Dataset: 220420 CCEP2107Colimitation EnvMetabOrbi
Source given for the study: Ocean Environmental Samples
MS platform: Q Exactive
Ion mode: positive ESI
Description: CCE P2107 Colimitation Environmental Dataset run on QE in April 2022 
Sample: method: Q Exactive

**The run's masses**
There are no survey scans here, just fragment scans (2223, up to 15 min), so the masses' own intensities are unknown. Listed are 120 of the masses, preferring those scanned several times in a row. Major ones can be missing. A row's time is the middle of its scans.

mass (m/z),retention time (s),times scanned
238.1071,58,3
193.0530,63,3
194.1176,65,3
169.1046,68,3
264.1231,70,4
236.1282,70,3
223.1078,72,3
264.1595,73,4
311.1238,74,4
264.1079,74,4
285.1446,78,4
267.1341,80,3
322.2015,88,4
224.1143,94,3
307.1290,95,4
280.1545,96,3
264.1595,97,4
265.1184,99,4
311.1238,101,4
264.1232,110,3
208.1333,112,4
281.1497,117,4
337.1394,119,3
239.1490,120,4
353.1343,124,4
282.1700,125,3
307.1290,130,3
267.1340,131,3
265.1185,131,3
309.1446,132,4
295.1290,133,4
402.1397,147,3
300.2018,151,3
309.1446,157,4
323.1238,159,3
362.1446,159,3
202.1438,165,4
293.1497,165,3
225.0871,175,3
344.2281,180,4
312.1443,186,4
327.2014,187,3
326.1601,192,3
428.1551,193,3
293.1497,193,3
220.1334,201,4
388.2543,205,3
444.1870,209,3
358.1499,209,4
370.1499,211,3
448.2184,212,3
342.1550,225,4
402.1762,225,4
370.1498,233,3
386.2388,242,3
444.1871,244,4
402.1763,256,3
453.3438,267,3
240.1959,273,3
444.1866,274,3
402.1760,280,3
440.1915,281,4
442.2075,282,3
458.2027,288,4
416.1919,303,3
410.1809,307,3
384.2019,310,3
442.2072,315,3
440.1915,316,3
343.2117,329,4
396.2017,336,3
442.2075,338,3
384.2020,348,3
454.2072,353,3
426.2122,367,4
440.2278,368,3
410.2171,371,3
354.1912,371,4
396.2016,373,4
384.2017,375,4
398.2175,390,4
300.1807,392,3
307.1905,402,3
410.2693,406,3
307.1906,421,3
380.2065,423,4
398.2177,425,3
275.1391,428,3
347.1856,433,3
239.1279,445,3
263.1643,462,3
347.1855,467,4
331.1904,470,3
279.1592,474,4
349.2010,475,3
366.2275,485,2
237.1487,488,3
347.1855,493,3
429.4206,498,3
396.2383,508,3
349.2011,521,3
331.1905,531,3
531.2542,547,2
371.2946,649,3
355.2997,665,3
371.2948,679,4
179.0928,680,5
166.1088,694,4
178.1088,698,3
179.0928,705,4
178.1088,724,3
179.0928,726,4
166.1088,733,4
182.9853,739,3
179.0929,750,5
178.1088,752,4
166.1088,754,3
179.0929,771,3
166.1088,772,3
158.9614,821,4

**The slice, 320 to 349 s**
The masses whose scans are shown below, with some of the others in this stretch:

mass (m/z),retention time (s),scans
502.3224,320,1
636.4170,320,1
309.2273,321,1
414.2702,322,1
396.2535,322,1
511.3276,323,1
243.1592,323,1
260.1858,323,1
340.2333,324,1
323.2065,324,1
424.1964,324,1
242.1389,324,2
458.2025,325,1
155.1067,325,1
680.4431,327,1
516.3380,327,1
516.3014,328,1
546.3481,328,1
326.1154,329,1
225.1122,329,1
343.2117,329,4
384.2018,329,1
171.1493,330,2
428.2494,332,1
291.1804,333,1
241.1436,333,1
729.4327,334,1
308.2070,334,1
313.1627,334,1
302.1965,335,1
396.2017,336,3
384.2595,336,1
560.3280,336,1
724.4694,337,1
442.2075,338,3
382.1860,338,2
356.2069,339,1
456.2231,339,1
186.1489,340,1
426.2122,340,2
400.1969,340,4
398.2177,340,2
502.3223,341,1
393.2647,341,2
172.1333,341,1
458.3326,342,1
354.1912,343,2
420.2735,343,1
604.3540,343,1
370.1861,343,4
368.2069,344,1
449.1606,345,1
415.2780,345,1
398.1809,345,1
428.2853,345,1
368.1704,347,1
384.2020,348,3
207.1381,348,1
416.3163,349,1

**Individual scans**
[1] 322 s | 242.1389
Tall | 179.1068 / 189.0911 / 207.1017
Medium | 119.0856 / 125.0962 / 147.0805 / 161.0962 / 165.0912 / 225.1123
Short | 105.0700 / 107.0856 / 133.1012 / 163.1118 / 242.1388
Composition C12H20NO4+; not identified further.
Peaks:
  m/z 105.0700 C8H9+ loss of C4H11NO4
  m/z 107.0856 C8H11+ loss of C4H9NO4
  m/z 119.0856 C9H11+ loss of C3H9NO4
  m/z 125.0962 C8H13O+ loss of C4H7NO3
  m/z 133.1012 C10H13+ loss of C2H7NO4
  m/z 147.0805 C10H11O+
  m/z 161.0962 C11H13O+
  m/z 163.1118 C11H15O+ loss of CH5NO3
  m/z 165.0912 C10H13O2+ loss of C2H7NO2
  m/z 179.1068 C11H15O2+ loss of CH5NO2
  m/z 189.0911 C12H13O2+ loss of 2 H2O + NH3
  m/z 207.1017 C12H15O3+ loss of H2O + NH3
  m/z 225.1123 C12H17O4+ loss of NH3
  m/z 242.1388 C12H20NO4+ precursor

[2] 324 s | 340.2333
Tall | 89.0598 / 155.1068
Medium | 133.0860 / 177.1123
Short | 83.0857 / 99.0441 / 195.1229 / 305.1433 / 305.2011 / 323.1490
Ion C15H34NO7+, likely [M+NH4]+ of C15H30O7; structure open.
Peaks:
  m/z 83.0857 C6H11+
  m/z 89.0598 C4H9O2+
  m/z 99.0441 C5H7O2+
  m/z 133.0860 C6H13O3+
  m/z 155.1068 C9H15O2+
  m/z 177.1123 C8H17O4+ loss of C7H17NO3
  m/z 195.1229 C8H19O5+ loss of C7H15NO2

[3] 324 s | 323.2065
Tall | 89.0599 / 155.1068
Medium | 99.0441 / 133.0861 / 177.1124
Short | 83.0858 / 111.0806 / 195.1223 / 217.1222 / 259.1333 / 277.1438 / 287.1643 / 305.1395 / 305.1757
Appears at about the same time as scan 2, and together they fit one molecule, C15H30O7, as [M+NH4]+ there and [M+H]+ here. The ion is then C15H31O7+.
Peaks:
  m/z 83.0858 C6H11+
  m/z 89.0599 C4H9O2+
  m/z 99.0441 C5H7O2+
  m/z 111.0806 C7H11O+
  m/z 133.0861 C6H13O3+ loss of C9H18O4
  m/z 155.1068 C9H15O2+
  m/z 177.1124 C8H17O4+ loss of C7H14O3
  m/z 195.1223 C8H19O5+ loss of C7H12O2

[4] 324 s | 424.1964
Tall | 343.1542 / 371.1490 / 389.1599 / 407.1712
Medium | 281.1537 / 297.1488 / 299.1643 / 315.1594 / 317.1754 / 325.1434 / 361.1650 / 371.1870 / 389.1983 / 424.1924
Ion C21H30NO8+, likely [M+NH4]+ of C21H26O8; structure open.
Peaks:
  m/z 281.1537 C19H21O2+
  m/z 297.1488 C19H21O3+
  m/z 299.1643 C19H23O3+ loss of C2H7NO5
  m/z 315.1594 C19H23O4+ loss of C2H7NO4
  m/z 317.1754 C19H25O4+ loss of C2H5NO4
  m/z 325.1434 C20H21O4+
  m/z 343.1542 C20H23O5+
  m/z 361.1650 C20H25O6+ loss of CH5NO2
  m/z 371.1490 C21H23O6+ loss of 2 H2O + NH3
  m/z 389.1599 C21H25O7+ loss of H2O + NH3
  m/z 407.1712 C21H27O8+ loss of NH3
  m/z 424.1924 C21H30NO8+ precursor

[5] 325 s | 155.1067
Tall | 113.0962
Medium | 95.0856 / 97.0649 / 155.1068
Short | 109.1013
Composition C9H15O2+; not identified further.
Peaks:
  m/z 95.0856 C7H11+ loss of C2H4O2
  m/z 97.0649 C6H9O+ loss of C3H6O
  m/z 109.1013 C8H13+ loss of CH2O2
  m/z 113.0962 C7H13O+ loss of C2H2O
  m/z 155.1068 C9H15O2+ precursor

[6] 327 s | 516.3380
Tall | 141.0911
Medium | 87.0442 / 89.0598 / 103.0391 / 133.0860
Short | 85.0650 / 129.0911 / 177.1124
Ion C23H50NO11+, likely [M+NH4]+ of C23H46O11; structure open.
Peaks:
  m/z 85.0650 C5H9O+
  m/z 87.0442 C4H7O2+
  m/z 89.0598 C4H9O2+
  m/z 103.0391 C4H7O3+
  m/z 129.0911 C7H13O2+
  m/z 133.0860 C6H13O3+
  m/z 141.0911 C8H13O2+
  m/z 177.1124 C8H17O4+
Ranked candidates for C23H46O11 [M+NH4]+:
  0.31 C=CCOCCOCCOCCOCCOCCOCCOCCOCCOCCOCCO
  0.69 something else

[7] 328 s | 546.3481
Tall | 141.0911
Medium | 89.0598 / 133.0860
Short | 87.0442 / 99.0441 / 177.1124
Ion C24H52NO12+, likely [M+NH4]+ of C24H48O12; structure open.
Peaks:
  m/z 87.0442 C4H7O2+
  m/z 89.0598 C4H9O2+
  m/z 99.0441 C5H7O2+
  m/z 133.0860 C6H13O3+
  m/z 141.0911 C8H13O2+
  m/z 177.1124 C8H17O4+

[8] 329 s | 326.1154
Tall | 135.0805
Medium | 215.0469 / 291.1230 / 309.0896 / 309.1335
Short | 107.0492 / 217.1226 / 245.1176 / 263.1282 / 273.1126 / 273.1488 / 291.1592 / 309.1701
Tentatively CC(C)(c1ccc(O)cc1)c1ccc(OP(=O)(O)O)cc1 (C15H17O5P, [M+NH4]+).
Peaks:
  m/z 107.0492 C7H7O+
  m/z 135.0805 C9H11O+ loss of C6H10NO4P
  m/z 215.0469 C9H12O4P+ loss of C6H9NO
  m/z 217.1226 C14H17O2+ loss of CH4NO3P
  m/z 309.0896 C15H18O5P+ loss of NH3
Ranked candidates for C15H17O5P [M+NH4]+:
  0.53 CC(C)(c1ccc(O)cc1)c1ccc(OP(=O)(O)O)cc1
  0.47 something else

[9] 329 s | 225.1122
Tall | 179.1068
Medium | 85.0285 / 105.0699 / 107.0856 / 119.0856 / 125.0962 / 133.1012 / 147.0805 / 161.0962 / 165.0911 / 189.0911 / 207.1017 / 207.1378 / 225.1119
Composition C12H17O4+; not identified further.
Peaks:
  m/z 85.0285 C4H5O2+ loss of C8H12O2
  m/z 105.0699 C8H9+ loss of C4H8O4
  m/z 107.0856 C8H11+ loss of C4H6O4
  m/z 119.0856 C9H11+ loss of C3H6O4
  m/z 125.0962 C8H13O+ loss of C4H4O3
  m/z 133.1012 C10H13+ loss of C2H4O4
  m/z 147.0805 C10H11O+ loss of C2H6O3
  m/z 161.0962 C11H13O+ loss of CH2O2 + H2O
  m/z 165.0911 C10H13O2+ loss of C2H4O2
  m/z 179.1068 C11H15O2+ loss of CH2O2
  m/z 189.0911 C12H13O2+ loss of 2 H2O
  m/z 207.1017 C12H15O3+ loss of H2O
  m/z 225.1119 C12H17O4+ precursor

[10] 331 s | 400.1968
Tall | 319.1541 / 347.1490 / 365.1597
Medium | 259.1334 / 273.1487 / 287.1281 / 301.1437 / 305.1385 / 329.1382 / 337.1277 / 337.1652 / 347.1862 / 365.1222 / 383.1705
Ion C19H30NO8+, likely [M+NH4]+ of C19H26O8; structure open.
Peaks:
  m/z 259.1334 C16H19O3+
  m/z 273.1487 C17H21O3+
  m/z 287.1281 C17H19O4+
  m/z 301.1437 C18H21O4+
  m/z 305.1385 C17H21O5+
  m/z 319.1541 C18H23O5+
  m/z 329.1382 C19H21O5+
  m/z 337.1277 C17H21O7+
  m/z 337.1652 C18H25O6+ loss of CH5NO2
  m/z 347.1490 C19H23O6+ loss of 2 H2O + NH3
  m/z 365.1597 C19H25O7+ loss of H2O + NH3
  m/z 383.1705 C19H27O8+ loss of NH3

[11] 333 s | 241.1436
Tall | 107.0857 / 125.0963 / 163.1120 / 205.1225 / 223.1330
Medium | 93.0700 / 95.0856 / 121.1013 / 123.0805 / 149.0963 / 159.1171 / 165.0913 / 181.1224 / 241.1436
Composition C13H21O4+; not identified further.
Peaks:
  m/z 93.0700 C7H9+ loss of C6H12O4
  m/z 95.0856 C7H11+ loss of C6H10O4
  m/z 107.0857 C8H11+ loss of C5H10O4
  m/z 121.1013 C9H13+ loss of C4H8O4
  m/z 123.0805 C8H11O+ loss of C5H10O3
  m/z 125.0963 C8H13O+ loss of C5H8O3
  m/z 149.0963 C10H13O+ loss of C3H8O3
  m/z 159.1171 C12H15+
  m/z 163.1120 C11H15O+ loss of C2H6O3
  m/z 165.0913 C10H13O2+ loss of C3H8O2
  m/z 181.1224 C11H17O2+ loss of C2H4O2
  m/z 205.1225 C13H17O2+ loss of 2 H2O
  m/z 223.1330 C13H19O3+ loss of H2O
  m/z 241.1436 C13H21O4+ precursor

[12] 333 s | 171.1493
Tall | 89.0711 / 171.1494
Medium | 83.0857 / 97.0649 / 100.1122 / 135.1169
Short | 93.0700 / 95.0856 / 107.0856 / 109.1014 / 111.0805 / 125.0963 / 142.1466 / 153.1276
Ion C9H19N2O+, likely [M+H]+ of C9H18N2O; structure open.
Peaks:
  m/z 83.0857 C6H11+ loss of C3H8N2O
  m/z 89.0711 C3H9N2O+ loss of C6H10
  m/z 93.0700 C7H9+
  m/z 95.0856 C7H11+ loss of C2H8N2O
  m/z 97.0649 C6H9O+ loss of C3H10N2
  m/z 100.1122 C6H14N+ loss of C3H5NO
  m/z 107.0856 C8H11+
  m/z 109.1014 C8H13+ loss of CH6N2O
  m/z 111.0805 C7H11O+ loss of C2H8N2
  m/z 125.0963 C8H13O+ loss of CH6N2
  m/z 171.1494 C9H19N2O+ precursor

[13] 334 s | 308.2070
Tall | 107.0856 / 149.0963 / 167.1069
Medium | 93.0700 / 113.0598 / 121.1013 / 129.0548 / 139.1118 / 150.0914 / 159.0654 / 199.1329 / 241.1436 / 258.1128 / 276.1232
Ion C14H30NO6+, likely [M+NH4]+ of C14H26O6; structure open.
Peaks:
  m/z 93.0700 C7H9+
  m/z 107.0856 C8H11+
  m/z 113.0598 C6H9O2+
  m/z 121.1013 C9H13+
  m/z 129.0548 C6H9O3+
  m/z 139.1118 C9H15O+
  m/z 149.0963 C10H13O+
  m/z 150.0914 C9H12NO+
  m/z 159.0654 C7H11O4+
  m/z 167.1069 C10H15O2+
  m/z 199.1329 C11H19O3+
  m/z 241.1436 C13H21O4+

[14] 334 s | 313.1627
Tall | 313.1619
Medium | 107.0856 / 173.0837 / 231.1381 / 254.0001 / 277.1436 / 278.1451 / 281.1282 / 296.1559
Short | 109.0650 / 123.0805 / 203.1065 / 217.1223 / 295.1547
Elutes with scan 13, and together they fit one molecule, C14H26O6, as [M+NH4]+ there and [M+Na]+ here. That would make the ion C14H26NaO6+.
Peaks:
  m/z 107.0856 C8H11+
  m/z 109.0650 C7H9O+
  m/z 123.0805 C8H11O+
  m/z 203.1065 C13H15O2+
  m/z 217.1223 C14H17O2+
  m/z 313.1619 C14H26NaO6+ precursor

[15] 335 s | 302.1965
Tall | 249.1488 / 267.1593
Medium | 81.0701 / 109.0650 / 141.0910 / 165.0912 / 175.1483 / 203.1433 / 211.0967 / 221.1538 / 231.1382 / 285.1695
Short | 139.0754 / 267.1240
Ion C15H28NO5+, likely [M+NH4]+ of C15H24O5; structure open.
Peaks:
  m/z 81.0701 C6H9+
  m/z 109.0650 C7H9O+ loss of C8H19NO4
  m/z 139.0754 C8H11O2+ loss of C7H17NO3
  m/z 141.0910 C8H13O2+ loss of C7H15NO3
  m/z 165.0912 C10H13O2+
  m/z 175.1483 C13H19+
  m/z 203.1433 C14H19O+
  m/z 221.1538 C14H21O2+
  m/z 231.1382 C15H19O2+
  m/z 249.1488 C15H21O3+ loss of 2 H2O + NH3
  m/z 267.1593 C15H23O4+ loss of H2O + NH3
  m/z 285.1695 C15H25O5+ loss of NH3

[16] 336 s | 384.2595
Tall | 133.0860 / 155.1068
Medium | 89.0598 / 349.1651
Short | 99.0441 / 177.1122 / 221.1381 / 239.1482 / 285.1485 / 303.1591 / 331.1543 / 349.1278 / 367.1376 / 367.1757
Ion C17H38NO8+, likely [M+NH4]+ of C17H34O8; structure open.
Peaks:
  m/z 89.0598 C4H9O2+
  m/z 99.0441 C5H7O2+
  m/z 133.0860 C6H13O3+
  m/z 155.1068 C9H15O2+
  m/z 177.1122 C8H17O4+
  m/z 221.1381 C10H21O5+ loss of C7H17NO3
  m/z 239.1482 C10H23O6+ loss of C7H15NO2

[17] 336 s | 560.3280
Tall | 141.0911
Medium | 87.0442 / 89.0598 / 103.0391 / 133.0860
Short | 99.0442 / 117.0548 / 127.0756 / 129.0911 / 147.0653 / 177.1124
Ion C24H50NO13+, likely [M+NH4]+ of C24H46O13; structure open.
Peaks:
  m/z 87.0442 C4H7O2+
  m/z 89.0598 C4H9O2+
  m/z 99.0442 C5H7O2+
  m/z 103.0391 C4H7O3+
  m/z 117.0548 C5H9O3+
  m/z 127.0756 C7H11O2+
  m/z 129.0911 C7H13O2+
  m/z 133.0860 C6H13O3+
  m/z 141.0911 C8H13O2+
  m/z 147.0653 C6H11O4+
  m/z 177.1124 C8H17O4+

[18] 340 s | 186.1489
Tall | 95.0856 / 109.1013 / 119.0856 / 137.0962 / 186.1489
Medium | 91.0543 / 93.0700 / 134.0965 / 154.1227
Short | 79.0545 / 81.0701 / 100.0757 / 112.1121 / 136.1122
Composition C10H20NO2+; not identified further.
Peaks:
  m/z 79.0545 C6H7+
  m/z 81.0701 C6H9+ loss of C4H11NO2
  m/z 91.0543 C7H7+
  m/z 93.0700 C7H9+
  m/z 95.0856 C7H11+ loss of C3H9NO2
  m/z 100.0757 C5H10NO+ loss of C5H10O
  m/z 109.1013 C8H13+ loss of C2H7NO2
  m/z 112.1121 C7H14N+ loss of C3H6O2
  m/z 119.0856 C9H11+
  m/z 134.0965 C9H12N+
  m/z 136.1122 C9H14N+
  m/z 137.0962 C9H13O+
  m/z 154.1227 C9H16NO+ loss of CH4O
  m/z 186.1489 C10H20NO2+ precursor

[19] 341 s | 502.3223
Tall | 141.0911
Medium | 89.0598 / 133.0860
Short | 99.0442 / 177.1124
Ion C22H48NO11+, likely [M+NH4]+ of C22H44O11; structure open.
Peaks:
  m/z 89.0598 C4H9O2+
  m/z 99.0442 C5H7O2+
  m/z 133.0860 C6H13O3+
  m/z 141.0911 C8H13O2+
  m/z 177.1124 C8H17O4+

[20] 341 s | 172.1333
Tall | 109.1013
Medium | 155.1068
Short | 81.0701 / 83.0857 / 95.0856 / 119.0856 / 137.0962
Ion C9H18NO2+, likely [M+NH4]+ of C9H14O2; structure open.
Peaks:
  m/z 81.0701 C6H9+ loss of C3H9NO2
  m/z 83.0857 C6H11+ loss of C3H7NO2
  m/z 95.0856 C7H11+ loss of C2H7NO2
  m/z 109.1013 C8H13+ loss of CH5NO2
  m/z 119.0856 C9H11+ loss of 2 H2O + NH3
  m/z 137.0962 C9H13O+ loss of H2O + NH3
  m/z 155.1068 C9H15O2+ loss of NH3

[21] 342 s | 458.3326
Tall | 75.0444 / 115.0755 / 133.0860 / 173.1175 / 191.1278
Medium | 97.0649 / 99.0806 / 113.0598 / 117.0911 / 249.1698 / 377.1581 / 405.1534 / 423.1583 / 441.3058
Ion C21H48NO9+, likely [M+NH4]+ of C21H44O9; structure open.
Peaks:
  m/z 75.0444 C3H7O2+
  m/z 97.0649 C6H9O+
  m/z 99.0806 C6H11O+
  m/z 113.0598 C6H9O2+
  m/z 115.0755 C6H11O2+
  m/z 117.0911 C6H13O2+
  m/z 133.0860 C6H13O3+
  m/z 173.1175 C9H17O3+
  m/z 191.1278 C9H19O4+
  m/z 249.1698 C12H25O5+
  m/z 441.3058 C21H45O9+ loss of NH3

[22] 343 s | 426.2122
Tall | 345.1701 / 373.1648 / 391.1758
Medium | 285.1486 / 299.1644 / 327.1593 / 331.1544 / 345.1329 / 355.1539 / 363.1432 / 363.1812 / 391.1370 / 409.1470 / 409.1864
Ion C21H32NO8+, likely [M+NH4]+ of C21H28O8; structure open.
Peaks:
  m/z 285.1486 C18H21O3+
  m/z 299.1644 C19H23O3+
  m/z 327.1593 C20H23O4+
  m/z 331.1544 C19H23O5+
  m/z 345.1329 C19H21O6+
  m/z 345.1701 C20H25O5+
  m/z 355.1539 C21H23O5+
  m/z 363.1432 C19H23O7+
  m/z 363.1812 C20H27O6+ loss of CH5NO2
  m/z 373.1648 C21H25O6+ loss of 2 H2O + NH3
  m/z 391.1758 C21H27O7+ loss of H2O + NH3
  m/z 409.1864 C21H29O8+ loss of NH3

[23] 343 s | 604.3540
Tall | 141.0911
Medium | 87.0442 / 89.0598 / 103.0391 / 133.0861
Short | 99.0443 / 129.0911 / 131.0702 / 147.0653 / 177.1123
Ion C26H54NO14+, likely [M+NH4]+ of C26H50O14; structure open.
Peaks:
  m/z 87.0442 C4H7O2+
  m/z 89.0598 C4H9O2+
  m/z 99.0443 C5H7O2+
  m/z 103.0391 C4H7O3+
  m/z 129.0911 C7H13O2+
  m/z 131.0702 C6H11O3+
  m/z 133.0861 C6H13O3+
  m/z 141.0911 C8H13O2+
  m/z 147.0653 C6H11O4+
  m/z 177.1123 C8H17O4+

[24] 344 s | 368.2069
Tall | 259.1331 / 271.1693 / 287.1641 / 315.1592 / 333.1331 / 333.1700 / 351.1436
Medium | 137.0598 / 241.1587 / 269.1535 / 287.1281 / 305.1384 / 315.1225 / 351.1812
Ion C19H30NO6+, likely [M+NH4]+ of C19H26O6; structure open.
Peaks:
  m/z 137.0598 C8H9O2+
  m/z 241.1587 C17H21O+
  m/z 259.1331 C16H19O3+
  m/z 269.1535 C18H21O2+
  m/z 271.1693 C18H23O2+
  m/z 287.1281 C17H19O4+
  m/z 287.1641 C18H23O3+
  m/z 305.1384 C17H21O5+
  m/z 315.1592 C19H23O4+ loss of 2 H2O + NH3
  m/z 333.1700 C19H25O5+ loss of H2O + NH3
  m/z 351.1812 C19H27O6+ loss of NH3

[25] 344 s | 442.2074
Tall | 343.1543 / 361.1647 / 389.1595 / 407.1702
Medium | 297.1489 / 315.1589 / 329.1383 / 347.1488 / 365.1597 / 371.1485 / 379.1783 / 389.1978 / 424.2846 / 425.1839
Composition C21H32NO9+; not identified further.
Peaks:
  m/z 297.1489 C19H21O3+
  m/z 315.1589 C19H23O4+
  m/z 329.1383 C19H21O5+
  m/z 343.1543 C20H23O5+
  m/z 347.1488 C19H23O6+
  m/z 361.1647 C20H25O6+
  m/z 365.1597 C19H25O7+ loss of C2H7NO2
  m/z 371.1485 C21H23O6+
  m/z 389.1595 C21H25O7+ loss of 2 H2O + NH3
  m/z 407.1702 C21H27O8+ loss of H2O + NH3

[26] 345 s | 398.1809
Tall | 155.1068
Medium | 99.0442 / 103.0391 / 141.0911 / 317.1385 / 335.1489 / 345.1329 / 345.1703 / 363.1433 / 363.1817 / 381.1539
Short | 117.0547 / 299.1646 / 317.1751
Ion C19H28NO8+, likely [M+NH4]+ of C19H24O8; structure open.
Peaks:
  m/z 99.0442 C5H7O2+
  m/z 103.0391 C4H7O3+
  m/z 117.0547 C5H9O3+
  m/z 141.0911 C8H13O2+
  m/z 155.1068 C9H15O2+
  m/z 317.1385 C18H21O5+
  m/z 335.1489 C18H23O6+ loss of CH5NO2
  m/z 345.1329 C19H21O6+ loss of 2 H2O + NH3
  m/z 363.1433 C19H23O7+ loss of H2O + NH3
  m/z 381.1539 C19H25O8+ loss of NH3

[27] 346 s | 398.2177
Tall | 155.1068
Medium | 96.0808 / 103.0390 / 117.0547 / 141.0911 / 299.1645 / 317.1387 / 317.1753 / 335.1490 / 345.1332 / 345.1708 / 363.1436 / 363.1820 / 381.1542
Ion C20H32NO7+, likely [M+NH4]+ of C20H28O7; structure open.
Peaks:
  m/z 103.0390 C4H7O3+
  m/z 117.0547 C5H9O3+
  m/z 141.0911 C8H13O2+
  m/z 155.1068 C9H15O2+
  m/z 299.1645 C19H23O3+
  m/z 317.1387 C18H21O5+
  m/z 317.1753 C19H25O4+
  m/z 335.1490 C18H23O6+
  m/z 345.1708 C20H25O5+ loss of 2 H2O + NH3

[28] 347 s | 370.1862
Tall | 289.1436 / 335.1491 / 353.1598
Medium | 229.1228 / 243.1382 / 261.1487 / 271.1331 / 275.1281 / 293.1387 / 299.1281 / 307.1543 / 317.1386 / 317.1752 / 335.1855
Ion C18H28NO7+, likely [M+NH4]+ of C18H24O7; structure open.
Peaks:
  m/z 229.1228 C15H17O2+
  m/z 243.1382 C16H19O2+
  m/z 261.1487 C16H21O3+ loss of C2H7NO4
  m/z 271.1331 C17H19O3+
  m/z 275.1281 C16H19O4+
  m/z 289.1436 C17H21O4+
  m/z 293.1387 C16H21O5+ loss of C2H7NO2
  m/z 299.1281 C18H19O4+
  m/z 307.1543 C17H23O5+ loss of CH5NO2
  m/z 317.1386 C18H21O5+ loss of 2 H2O + NH3
  m/z 335.1491 C18H23O6+ loss of H2O + NH3
  m/z 353.1598 C18H25O7+ loss of NH3

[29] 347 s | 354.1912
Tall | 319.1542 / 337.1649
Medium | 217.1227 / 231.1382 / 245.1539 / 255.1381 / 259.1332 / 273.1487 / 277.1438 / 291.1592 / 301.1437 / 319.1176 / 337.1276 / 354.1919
Composition C18H28NO6+; not identified further.
Peaks:
  m/z 217.1227 C14H17O2+ loss of C4H11NO4
  m/z 231.1382 C15H19O2+ loss of C3H9NO4
  m/z 245.1539 C16H21O2+ loss of C2H7NO4
  m/z 255.1381 C17H19O2+
  m/z 259.1332 C16H19O3+
  m/z 273.1487 C17H21O3+
  m/z 277.1438 C16H21O4+ loss of C2H7NO2
  m/z 291.1592 C17H23O4+ loss of CH5NO2
  m/z 301.1437 C18H21O4+ loss of 2 H2O + NH3
  m/z 319.1542 C18H23O5+ loss of H2O + NH3
  m/z 337.1649 C18H25O6+ loss of NH3
  m/z 354.1919 C18H28NO6+ precursor

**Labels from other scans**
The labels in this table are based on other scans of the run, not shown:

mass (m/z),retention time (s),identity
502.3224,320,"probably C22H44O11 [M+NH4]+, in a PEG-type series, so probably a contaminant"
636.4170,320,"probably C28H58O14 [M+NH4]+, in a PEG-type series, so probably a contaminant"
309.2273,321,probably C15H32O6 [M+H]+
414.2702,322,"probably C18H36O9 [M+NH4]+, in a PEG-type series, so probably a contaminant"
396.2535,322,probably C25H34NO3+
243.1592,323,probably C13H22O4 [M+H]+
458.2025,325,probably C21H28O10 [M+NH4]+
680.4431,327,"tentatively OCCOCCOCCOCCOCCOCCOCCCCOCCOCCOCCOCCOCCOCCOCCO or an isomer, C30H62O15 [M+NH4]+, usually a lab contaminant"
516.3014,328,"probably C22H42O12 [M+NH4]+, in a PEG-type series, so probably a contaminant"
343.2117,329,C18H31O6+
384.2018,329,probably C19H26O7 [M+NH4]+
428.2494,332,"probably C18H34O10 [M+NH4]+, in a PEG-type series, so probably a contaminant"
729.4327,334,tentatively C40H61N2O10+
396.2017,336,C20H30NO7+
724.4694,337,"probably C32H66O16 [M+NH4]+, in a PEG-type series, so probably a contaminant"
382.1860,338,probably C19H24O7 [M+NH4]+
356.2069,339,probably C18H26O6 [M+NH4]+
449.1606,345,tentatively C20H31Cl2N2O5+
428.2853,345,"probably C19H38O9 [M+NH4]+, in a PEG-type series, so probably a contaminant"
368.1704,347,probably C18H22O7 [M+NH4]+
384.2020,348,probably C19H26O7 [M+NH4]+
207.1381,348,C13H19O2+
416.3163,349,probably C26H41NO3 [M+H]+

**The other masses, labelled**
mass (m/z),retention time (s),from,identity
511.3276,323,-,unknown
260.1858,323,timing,probably [M+NH4]+ of the molecule that gives 243.1592 (C13H22O4)
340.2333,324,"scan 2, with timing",probably [M+NH4]+ of the molecule that gives 323.2065 (C15H30O7)
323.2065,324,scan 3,probably C15H30O7 [M+H]+
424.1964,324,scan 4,probably C21H26O8 [M+NH4]+
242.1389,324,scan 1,C12H20NO4+
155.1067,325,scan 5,C9H15O2+
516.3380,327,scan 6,"probably C23H46O11 [M+NH4]+, in a PEG-type series, so probably a contaminant"
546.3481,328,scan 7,"probably C24H48O12 [M+NH4]+, in a PEG-type series, so probably a contaminant"
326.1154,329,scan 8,"tentatively CC(C)(c1ccc(O)cc1)c1ccc(OP(=O)(O)O)cc1, C15H17O5P [M+NH4]+"
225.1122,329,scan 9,C12H17O4+
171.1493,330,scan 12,probably C9H18N2O [M+H]+
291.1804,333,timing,probably [M+H]+ of the molecule that gives 308.2070 (C14H26O6)
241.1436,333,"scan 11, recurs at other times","C13H21O4+ (perhaps background, or a peak's tail)"
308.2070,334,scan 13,probably C14H26O6 [M+NH4]+
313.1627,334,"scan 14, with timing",probably [M+Na]+ of the molecule that gives 308.2070 (C14H26O6)
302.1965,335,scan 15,probably C15H24O5 [M+NH4]+
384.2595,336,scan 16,"probably C17H34O8 [M+NH4]+, in a PEG-type series, so probably a contaminant"
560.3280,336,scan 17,"probably C24H46O13 [M+NH4]+, in a PEG-type series, so probably a contaminant"
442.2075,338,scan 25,C21H32NO9+
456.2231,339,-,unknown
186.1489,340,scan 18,C10H20NO2+
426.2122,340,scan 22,probably C21H28O8 [M+NH4]+
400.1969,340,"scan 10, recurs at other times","probably C19H26O8 [M+NH4]+ (perhaps background, or a peak's tail)"
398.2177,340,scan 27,probably C20H28O7 [M+NH4]+
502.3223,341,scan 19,"probably C22H44O11 [M+NH4]+, in a PEG-type series, so probably a contaminant"
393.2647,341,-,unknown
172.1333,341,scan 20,probably C9H14O2 [M+NH4]+
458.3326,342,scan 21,probably C21H44O9 [M+NH4]+
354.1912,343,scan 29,C18H28NO6+
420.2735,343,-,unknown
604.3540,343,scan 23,"probably C26H50O14 [M+NH4]+, in a PEG-type series, so probably a contaminant"
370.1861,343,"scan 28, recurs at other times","probably C18H24O7 [M+NH4]+ (perhaps background, or a peak's tail)"
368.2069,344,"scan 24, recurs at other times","probably C19H26O6 [M+NH4]+ (perhaps background, or a peak's tail)"
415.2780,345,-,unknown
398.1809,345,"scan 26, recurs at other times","probably C19H24O8 [M+NH4]+ (perhaps background, or a peak's tail)"

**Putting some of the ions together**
- At 323 s, 2 masses probably come from one molecule, C13H22O4: 243.1592 [M+H]+ and 260.1858 [M+NH4]+.
- At 324 s, 2 masses probably come from one molecule, C15H30O7: 323.2065 [M+H]+ and 340.2333 [M+NH4]+.
- At 334 s, 3 masses probably come from one molecule, C14H26O6: 308.2070 [M+NH4]+, 291.1804 [M+H]+ and 313.1627 [M+Na]+.